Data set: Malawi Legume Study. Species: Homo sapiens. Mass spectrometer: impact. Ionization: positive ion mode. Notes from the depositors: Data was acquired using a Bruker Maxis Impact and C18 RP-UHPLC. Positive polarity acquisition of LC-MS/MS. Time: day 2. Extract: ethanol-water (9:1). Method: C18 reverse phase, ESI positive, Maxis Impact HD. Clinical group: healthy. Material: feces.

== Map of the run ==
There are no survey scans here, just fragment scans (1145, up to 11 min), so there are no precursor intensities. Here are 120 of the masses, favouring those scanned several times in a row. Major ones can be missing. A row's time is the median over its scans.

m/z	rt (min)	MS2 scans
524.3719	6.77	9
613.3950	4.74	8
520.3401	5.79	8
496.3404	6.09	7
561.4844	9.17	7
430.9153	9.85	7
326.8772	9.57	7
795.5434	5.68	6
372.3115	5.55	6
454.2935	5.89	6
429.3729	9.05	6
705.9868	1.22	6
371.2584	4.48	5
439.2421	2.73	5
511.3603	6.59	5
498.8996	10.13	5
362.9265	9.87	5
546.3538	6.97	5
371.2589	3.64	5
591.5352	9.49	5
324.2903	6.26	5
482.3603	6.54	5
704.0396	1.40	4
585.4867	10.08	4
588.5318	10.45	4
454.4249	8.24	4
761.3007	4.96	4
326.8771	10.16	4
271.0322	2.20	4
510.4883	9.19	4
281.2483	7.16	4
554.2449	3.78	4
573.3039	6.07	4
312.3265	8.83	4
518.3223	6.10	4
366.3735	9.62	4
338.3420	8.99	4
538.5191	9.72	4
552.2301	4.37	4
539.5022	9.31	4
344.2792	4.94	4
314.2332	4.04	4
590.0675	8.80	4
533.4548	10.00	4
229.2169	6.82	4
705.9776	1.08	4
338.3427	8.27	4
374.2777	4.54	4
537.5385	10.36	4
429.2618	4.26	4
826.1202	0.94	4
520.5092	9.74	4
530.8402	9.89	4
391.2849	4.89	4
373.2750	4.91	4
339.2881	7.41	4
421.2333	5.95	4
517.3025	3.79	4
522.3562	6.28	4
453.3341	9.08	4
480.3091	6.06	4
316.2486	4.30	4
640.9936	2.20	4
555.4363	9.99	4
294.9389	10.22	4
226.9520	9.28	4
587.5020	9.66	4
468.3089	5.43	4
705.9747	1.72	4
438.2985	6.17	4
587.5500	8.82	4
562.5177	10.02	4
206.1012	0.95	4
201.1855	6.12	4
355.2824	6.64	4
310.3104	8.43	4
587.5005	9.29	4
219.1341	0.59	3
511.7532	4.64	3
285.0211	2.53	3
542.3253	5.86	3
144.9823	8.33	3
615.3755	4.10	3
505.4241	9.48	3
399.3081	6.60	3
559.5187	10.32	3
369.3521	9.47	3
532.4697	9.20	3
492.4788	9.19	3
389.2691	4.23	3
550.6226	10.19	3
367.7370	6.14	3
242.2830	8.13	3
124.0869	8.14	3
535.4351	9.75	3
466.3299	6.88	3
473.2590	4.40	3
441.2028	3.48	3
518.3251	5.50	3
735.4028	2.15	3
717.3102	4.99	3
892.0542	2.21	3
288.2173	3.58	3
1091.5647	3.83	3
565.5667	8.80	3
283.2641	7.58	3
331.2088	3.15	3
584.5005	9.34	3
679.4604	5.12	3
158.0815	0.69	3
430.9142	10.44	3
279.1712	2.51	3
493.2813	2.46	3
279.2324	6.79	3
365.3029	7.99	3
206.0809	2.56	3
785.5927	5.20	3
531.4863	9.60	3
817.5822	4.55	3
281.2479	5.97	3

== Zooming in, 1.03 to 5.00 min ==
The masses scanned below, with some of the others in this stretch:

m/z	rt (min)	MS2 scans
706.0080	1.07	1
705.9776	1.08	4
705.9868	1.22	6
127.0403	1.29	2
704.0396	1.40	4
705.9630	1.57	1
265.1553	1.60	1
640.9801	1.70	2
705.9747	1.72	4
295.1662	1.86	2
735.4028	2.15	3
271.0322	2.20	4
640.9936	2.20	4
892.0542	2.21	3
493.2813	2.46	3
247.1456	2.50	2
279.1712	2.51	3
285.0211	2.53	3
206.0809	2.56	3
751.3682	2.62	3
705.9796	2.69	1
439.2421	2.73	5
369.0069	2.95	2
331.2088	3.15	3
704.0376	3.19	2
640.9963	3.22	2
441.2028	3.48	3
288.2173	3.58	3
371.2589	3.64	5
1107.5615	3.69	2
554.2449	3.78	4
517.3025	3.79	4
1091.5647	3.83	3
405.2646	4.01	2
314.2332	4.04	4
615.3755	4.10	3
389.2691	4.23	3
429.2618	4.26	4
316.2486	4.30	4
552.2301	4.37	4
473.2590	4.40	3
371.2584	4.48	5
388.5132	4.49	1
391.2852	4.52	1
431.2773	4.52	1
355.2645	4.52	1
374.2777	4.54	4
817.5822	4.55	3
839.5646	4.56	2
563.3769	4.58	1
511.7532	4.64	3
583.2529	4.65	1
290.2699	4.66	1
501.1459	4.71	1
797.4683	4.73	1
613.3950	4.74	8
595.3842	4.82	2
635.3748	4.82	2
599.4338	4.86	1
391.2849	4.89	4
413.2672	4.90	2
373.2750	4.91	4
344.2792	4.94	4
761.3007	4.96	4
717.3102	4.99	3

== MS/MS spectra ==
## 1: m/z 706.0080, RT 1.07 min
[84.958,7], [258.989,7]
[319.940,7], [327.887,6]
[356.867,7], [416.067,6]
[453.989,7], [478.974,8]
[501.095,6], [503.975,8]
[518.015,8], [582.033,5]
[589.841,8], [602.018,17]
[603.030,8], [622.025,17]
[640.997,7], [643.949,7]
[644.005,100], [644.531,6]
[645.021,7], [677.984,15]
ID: Formula C20H23ClFNO21 ([M+K]+), rings plus double bonds: 9. No structure assigned.
Fragment ions: 319.940 C4H8ClKNO11+ | 478.974 C18H13ClKO11+ | 503.975 C12H16ClKNO16+ | 643.949 C17H16ClKNO21+ (loss of C3H7F) | 644.005 C19H21ClFKNO18+ (loss of CH2O3) | 677.984 C19H21ClFKO21+•

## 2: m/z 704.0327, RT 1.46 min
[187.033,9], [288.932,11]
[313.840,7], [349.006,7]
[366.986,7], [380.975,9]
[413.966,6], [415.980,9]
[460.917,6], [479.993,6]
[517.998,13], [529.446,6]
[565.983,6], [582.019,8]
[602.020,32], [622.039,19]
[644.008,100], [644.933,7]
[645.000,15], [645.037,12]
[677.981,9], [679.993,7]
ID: Formula only (level 4): ion C19H22F3NO22P+; adduct uncertain.
Fragment ions: 187.033 C5H10F2O3P+ | 460.917 C11H4F2O16P+ | 479.993 C16H10F3NO11P+ | 644.008 C17H18F3NO20P+ (loss of C2H4O2) | 645.000 C16H18F2NO22P+•

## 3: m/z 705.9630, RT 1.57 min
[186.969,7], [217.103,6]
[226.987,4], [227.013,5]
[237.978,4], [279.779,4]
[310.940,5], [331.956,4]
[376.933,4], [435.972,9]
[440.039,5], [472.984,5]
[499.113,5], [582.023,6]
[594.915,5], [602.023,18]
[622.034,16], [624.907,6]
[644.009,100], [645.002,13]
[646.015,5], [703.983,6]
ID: Formula C14H16FN7O19P2 ([M+K]+), rings plus double bonds: 11. No structure assigned.

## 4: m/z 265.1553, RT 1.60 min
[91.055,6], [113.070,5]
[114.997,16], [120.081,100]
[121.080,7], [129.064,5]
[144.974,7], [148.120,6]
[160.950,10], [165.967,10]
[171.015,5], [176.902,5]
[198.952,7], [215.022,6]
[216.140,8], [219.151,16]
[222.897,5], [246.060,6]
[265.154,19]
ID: Ion C14H21N2O3+, likely [M+H]+ of C14H20N2O3; structure open. Class: Carboxylic acids and derivatives.
Fragment ions: 91.055 C7H7+ (loss of C7H14N2O3) | 113.070 C5H9N2O+ (loss of C9H12O2) | 120.081 C8H10N+ (loss of C6H11NO3) | 265.154 C14H21N2O3+ (precursor)
Structure candidates for C14H20N2O3 [M+H]+, most likely first: Phenylalanylvaline, CC(C)C(NC(=O)C(N)Cc1ccccc1)C(=O)O (0.13) | CC(C)C(NC(=O)CNCc1ccccc1)C(=O)O (0.04) | other (0.83)

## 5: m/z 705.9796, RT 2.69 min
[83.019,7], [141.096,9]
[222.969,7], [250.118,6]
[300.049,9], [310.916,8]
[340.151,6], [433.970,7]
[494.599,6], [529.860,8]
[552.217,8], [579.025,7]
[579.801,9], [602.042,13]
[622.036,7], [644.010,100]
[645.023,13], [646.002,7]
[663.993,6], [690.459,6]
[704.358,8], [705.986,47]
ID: Formula C19H22FNO20S2 ([M+K]+), rings plus double bonds: 9. No structure assigned.
Fragment ions: 529.860 C7H6FKNO19S2+ (loss of C12H16O) | 602.042 C19H21FNO18S+ (loss of HKO2S) | 622.036 C18H21FNO20S+ (loss of CHKS) | 644.010 C19H22FKO19S+•

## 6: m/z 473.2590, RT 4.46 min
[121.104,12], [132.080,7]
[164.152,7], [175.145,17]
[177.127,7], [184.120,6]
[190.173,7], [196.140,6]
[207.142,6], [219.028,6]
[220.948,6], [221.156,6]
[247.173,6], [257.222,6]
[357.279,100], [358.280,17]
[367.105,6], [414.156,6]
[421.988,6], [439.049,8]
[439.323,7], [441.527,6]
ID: Best ion formula, uncertain: C24H41O7S+. Class: Steroids and steroid derivatives.
Fragment ions: 177.127 C12H17O+ | 219.028 C11H7O5+ | 221.156 C11H25O2S+ | 247.173 C13H27O2S+ | 357.279 C21H41O2S+ (loss of C3O5)

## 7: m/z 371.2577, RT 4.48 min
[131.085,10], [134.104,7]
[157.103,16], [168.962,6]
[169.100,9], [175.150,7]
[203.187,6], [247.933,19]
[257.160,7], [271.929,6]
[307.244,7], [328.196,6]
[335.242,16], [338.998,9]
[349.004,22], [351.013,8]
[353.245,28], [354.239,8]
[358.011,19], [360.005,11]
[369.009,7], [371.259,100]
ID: Best ion formula, uncertain: C24H35O3+.

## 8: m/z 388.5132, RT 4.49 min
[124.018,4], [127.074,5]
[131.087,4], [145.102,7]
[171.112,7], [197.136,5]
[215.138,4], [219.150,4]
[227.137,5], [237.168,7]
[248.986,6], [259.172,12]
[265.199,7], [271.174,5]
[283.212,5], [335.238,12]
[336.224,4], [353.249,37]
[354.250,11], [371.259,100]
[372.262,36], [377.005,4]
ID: Fragments with one fitting formula: 171.112 C8H15N2O2+, 145.102 C11H13+.

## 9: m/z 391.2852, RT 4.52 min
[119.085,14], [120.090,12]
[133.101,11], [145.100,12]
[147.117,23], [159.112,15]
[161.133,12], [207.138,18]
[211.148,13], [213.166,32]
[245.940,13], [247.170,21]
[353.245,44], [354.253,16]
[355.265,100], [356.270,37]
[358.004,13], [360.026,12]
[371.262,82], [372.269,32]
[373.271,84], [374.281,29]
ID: Ion formula C24H39O4+; adduct and structure open.

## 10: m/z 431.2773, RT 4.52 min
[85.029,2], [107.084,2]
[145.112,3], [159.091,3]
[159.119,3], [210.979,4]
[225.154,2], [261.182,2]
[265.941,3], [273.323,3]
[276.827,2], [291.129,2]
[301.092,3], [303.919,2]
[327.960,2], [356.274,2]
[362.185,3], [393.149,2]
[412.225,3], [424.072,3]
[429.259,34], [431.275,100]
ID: Best ion formula, uncertain: C24H40NaO5+.

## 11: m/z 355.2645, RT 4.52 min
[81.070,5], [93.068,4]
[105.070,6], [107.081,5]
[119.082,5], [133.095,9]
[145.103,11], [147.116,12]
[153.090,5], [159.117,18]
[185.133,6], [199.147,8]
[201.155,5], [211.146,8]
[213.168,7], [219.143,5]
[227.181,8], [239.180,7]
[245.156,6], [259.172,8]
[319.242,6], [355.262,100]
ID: Ion formula C24H35O2+; adduct and structure open.

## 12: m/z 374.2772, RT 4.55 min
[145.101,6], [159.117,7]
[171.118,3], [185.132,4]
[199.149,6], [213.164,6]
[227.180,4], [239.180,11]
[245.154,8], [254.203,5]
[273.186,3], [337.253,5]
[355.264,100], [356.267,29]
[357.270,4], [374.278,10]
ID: Fragments with one fitting formula: 159.117 C12H15+, 145.101 C11H13+.

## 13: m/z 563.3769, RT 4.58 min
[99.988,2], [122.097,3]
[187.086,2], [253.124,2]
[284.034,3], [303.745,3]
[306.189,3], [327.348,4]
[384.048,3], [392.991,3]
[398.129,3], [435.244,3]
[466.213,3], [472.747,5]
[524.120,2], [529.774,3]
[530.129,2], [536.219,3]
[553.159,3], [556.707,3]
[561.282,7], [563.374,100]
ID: Best ion formula, uncertain: C27H56NaO10+. Another ion of the same compound would help confirm this.

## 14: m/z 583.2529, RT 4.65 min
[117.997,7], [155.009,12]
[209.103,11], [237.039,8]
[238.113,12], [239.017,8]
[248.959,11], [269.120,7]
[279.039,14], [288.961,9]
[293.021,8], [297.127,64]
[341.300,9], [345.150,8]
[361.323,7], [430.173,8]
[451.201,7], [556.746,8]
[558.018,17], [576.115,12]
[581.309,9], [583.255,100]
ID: Ion C33H35N4O6+, likely [M+H]+ of C33H34N4O6; structure open. This scan alone may not settle the call.
Fragment ions: 155.009 C5H3N2O4+ | 209.103 C9H13N4O2+ | 239.017 C8H5N3O6+• | 269.120 C20H15N+• | 297.127 C22H17O+ | 345.150 C26H19N+• | 430.173 C25H24N3O4+ (loss of C8H11NO2) | 451.201 C29H27N2O3+ (loss of C4H8N2O3) | 583.255 C33H35N4O6+ (precursor)

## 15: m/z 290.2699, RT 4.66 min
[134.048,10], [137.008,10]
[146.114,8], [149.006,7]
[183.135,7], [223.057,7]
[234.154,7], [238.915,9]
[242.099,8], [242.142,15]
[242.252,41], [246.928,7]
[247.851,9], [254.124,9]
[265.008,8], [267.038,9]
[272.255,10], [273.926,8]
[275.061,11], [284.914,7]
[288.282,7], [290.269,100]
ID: Best ion formula, uncertain: C16H36NO3+. This scan alone may not settle the call.

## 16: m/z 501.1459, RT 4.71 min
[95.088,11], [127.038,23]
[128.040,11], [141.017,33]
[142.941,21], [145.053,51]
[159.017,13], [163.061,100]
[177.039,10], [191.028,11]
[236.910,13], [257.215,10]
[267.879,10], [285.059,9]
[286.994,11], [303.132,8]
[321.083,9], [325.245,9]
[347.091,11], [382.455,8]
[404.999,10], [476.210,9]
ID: Ion formula C18H29O16+; adduct and structure open.
Fragment ions: 127.038 C6H7O3+ | 141.017 C6H5O4+ | 163.061 C6H11O5+ | 177.039 C6H9O6+

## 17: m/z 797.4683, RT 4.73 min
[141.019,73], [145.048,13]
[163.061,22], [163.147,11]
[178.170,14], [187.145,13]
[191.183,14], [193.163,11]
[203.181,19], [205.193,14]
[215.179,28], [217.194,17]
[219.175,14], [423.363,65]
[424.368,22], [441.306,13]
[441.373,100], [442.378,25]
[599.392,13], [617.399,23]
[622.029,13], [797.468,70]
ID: Ion C42H69O14+, likely [M+H]+ of C42H68O14; structure open.
Fragment ions: 141.019 C6H5O4+ | 145.048 C6H9O4+ | 163.147 C12H19+ | 215.179 C16H23+ | 217.194 C16H25+ | 219.175 C15H23O+ | 441.306 C21H45O9+ | 441.373 C30H49O2+ | 599.392 C36H55O7+ (loss of C6H14O7) | 797.468 C42H69O14+ (precursor)

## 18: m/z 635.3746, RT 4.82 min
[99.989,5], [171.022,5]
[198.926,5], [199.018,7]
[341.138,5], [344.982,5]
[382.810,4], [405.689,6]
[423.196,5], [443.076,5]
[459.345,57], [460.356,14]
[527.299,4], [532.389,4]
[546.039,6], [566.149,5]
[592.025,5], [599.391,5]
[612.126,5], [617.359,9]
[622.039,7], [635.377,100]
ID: Best ion formula, uncertain: C33H56NaO10+. This scan alone may not settle the call.
Fragment ions: 341.138 C20H21O5+ | 423.196 C20H32NaO8+ | 635.377 C33H56NaO10+ (precursor)

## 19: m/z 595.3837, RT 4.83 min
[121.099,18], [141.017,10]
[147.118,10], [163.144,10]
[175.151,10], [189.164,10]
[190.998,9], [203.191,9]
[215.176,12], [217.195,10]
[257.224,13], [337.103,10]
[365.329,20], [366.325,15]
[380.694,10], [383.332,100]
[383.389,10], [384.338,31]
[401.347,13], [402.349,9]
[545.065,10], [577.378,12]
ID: Ion formula C33H55O9+; adduct and structure open.

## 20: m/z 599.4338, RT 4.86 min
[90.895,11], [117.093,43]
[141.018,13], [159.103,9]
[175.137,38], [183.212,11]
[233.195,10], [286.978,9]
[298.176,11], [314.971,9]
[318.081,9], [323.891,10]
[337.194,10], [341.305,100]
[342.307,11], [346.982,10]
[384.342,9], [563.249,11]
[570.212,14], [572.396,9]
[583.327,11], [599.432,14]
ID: Ion formula C30H63O11+; adduct and structure open. This scan alone may not settle the call. Some main peaks are unassigned, so the spectrum may be mixed.

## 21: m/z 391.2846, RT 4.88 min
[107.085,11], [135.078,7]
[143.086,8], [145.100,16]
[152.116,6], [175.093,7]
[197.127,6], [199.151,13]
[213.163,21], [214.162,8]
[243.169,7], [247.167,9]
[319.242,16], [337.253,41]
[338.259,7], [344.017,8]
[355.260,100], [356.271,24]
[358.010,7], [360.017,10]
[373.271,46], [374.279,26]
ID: Ion formula C24H39O4+; adduct and structure open. Class: Steroids and steroid derivatives.
Fragment ions: 107.085 C8H11+ | 143.086 C11H11+ | 145.100 C11H13+ | 213.163 C16H21+ (loss of C8H18O4) | 319.242 C24H31+ | 337.253 C24H33O+ (loss of 3 H2O) | 356.271 C24H36O2+• | 373.271 C24H37O3+ (loss of H2O) | 374.279 C24H38O3+•

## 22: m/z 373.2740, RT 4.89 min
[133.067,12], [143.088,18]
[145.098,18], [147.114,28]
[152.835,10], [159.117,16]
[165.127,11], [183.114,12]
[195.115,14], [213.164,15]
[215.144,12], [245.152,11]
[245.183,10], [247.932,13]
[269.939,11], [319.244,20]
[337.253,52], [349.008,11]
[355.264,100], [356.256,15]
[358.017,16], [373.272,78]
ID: Ion formula C24H37O3+; adduct and structure open.

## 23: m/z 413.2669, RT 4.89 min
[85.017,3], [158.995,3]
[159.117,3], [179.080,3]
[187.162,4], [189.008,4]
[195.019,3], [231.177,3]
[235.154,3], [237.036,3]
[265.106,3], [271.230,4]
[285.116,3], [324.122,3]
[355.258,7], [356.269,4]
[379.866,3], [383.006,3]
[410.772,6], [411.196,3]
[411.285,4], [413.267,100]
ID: Ion C24H38NaO4+, likely [M+Na]+ of C24H38O4; structure open.

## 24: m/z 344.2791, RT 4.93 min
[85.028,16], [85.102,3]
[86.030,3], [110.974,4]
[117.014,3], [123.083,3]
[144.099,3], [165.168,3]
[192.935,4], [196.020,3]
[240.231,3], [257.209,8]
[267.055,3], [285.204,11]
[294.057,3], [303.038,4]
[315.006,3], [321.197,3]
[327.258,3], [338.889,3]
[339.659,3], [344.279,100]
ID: Best ion formula, uncertain: C19H38NO4+.

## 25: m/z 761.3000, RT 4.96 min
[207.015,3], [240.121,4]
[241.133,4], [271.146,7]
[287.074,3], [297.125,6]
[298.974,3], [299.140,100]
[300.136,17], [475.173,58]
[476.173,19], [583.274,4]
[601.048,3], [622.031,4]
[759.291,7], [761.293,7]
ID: Tentatively Bilirubin glucuronide, C=CC1=C(C)C(=Cc2[nH]c(Cc3[nH]c(C=C4NC(=O)C(C)=C4C=C)c(C)c3CCC(=O)O)c(CCC(=O)OC3OC(C(=O)O)C(O)C(O)C3O)c2C)NC1=O or a related isomer (C39H44N4O12, [M+H]+). Class: Tetrapyrroles and derivatives.
Fragment ions: 299.140 C20H17N3+•
Structure candidates for C39H44N4O12 [M+H]+, most likely first: Bilirubin glucuronide, C=CC1=C(C)C(=Cc2[nH]c(Cc3[nH]c(C=C4NC(=O)C(C)=C4C=C)c(C)c3CCC(=O)O)c(CCC(=O)OC3OC(C(=O)O)C(O)C(O)C3O)c2C)NC1=O (0.23) | mono(glucosyluronic acid)bilirubin, C=CC1=C(C)C(=Cc2[nH]c(Cc3[nH]c(C=C4NC(=O)C(C)=C4C=C)c(C)c3CCC(=O)OC3OC(C(=O)O)C(O)C(O)C3O)c(CCC(=O)O)c2C)NC1=O (0.21) | C=CC1=C(C)C(=Cc2[nH]c(Cc3[nH]c(C=C4NC(=O)C(C)=C4C=C)c(C)c3CCC(=O)O)c(CCC(=O)OC3C(O)C(O)OC(C(=O)O)C3O)c2C)NC1=O (0.03) | C=CC1=C(C)C(=Cc2[nH]c(Cc3[nH]c(C=C4NC(=O)C(C)=C4C=C)c(C)c3CCC(=O)O)c(CCC(=O)OC3C(O)OC(C(=O)O)C(O)C3O)c2C)NC1=O (0.03) | other (0.50)

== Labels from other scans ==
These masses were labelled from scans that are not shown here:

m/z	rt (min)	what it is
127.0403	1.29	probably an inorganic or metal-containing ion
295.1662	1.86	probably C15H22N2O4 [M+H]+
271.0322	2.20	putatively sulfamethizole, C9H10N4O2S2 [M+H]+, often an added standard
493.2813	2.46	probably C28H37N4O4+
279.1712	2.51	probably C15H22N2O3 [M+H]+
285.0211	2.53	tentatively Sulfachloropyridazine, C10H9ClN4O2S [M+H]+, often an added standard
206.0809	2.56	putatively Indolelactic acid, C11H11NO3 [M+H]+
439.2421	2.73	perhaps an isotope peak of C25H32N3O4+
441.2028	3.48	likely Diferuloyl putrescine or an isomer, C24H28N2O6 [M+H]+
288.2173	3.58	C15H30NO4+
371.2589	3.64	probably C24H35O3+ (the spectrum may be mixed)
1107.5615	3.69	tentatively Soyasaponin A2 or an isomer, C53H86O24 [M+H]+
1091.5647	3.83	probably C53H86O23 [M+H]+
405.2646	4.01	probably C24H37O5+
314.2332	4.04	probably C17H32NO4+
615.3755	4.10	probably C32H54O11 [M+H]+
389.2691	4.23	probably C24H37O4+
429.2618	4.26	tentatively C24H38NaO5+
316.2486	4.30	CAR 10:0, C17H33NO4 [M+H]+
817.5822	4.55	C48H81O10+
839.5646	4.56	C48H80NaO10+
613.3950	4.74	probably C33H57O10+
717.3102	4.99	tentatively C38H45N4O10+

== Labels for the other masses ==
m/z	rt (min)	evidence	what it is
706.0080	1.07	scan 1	probably C20H23ClFNO21 [M+K]+
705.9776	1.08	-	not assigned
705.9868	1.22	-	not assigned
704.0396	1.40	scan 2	C19H22F3NO22P+
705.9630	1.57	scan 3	probably C14H16FN7O19P2 [M+K]+
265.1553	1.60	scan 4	probably C14H20N2O3 [M+H]+
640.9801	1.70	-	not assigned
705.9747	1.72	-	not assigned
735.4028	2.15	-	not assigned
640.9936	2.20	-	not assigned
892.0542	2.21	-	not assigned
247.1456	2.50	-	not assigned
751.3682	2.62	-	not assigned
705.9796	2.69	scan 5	probably C19H22FNO20S2 [M+K]+
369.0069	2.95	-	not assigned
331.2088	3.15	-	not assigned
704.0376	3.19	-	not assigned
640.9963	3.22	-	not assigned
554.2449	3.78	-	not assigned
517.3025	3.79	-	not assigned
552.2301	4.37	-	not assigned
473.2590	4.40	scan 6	tentatively C24H41O7S+
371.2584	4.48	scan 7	tentatively C24H35O3+
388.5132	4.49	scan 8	not assigned
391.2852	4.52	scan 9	probably C24H39O4+
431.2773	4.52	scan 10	tentatively C24H40NaO5+
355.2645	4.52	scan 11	probably C24H35O2+
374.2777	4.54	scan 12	not assigned
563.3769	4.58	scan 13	tentatively C27H56NaO10+
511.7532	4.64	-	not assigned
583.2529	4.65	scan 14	probably C33H34N4O6 [M+H]+
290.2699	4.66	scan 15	tentatively C16H36NO3+
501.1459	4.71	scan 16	C18H29O16+
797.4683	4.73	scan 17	probably C42H68O14 [M+H]+
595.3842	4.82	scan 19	probably C33H55O9+
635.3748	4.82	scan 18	tentatively C33H56NaO10+
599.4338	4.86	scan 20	probably C30H63O11+ (the spectrum may be mixed)
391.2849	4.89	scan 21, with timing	probably [M+H]+ of the molecule that gives 413.2672 (C24H38O4)
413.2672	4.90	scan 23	probably C24H38O4 [M+Na]+
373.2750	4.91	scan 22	probably C24H37O3+
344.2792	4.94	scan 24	tentatively C19H38NO4+
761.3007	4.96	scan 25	tentatively Bilirubin glucuronide or an isomer, C39H44N4O12 [M+H]+

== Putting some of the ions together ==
- At 4.90 min, 2 masses probably come from one molecule, C24H38O4: 413.2672 [M+Na]+ and 391.2849 [M+H]+.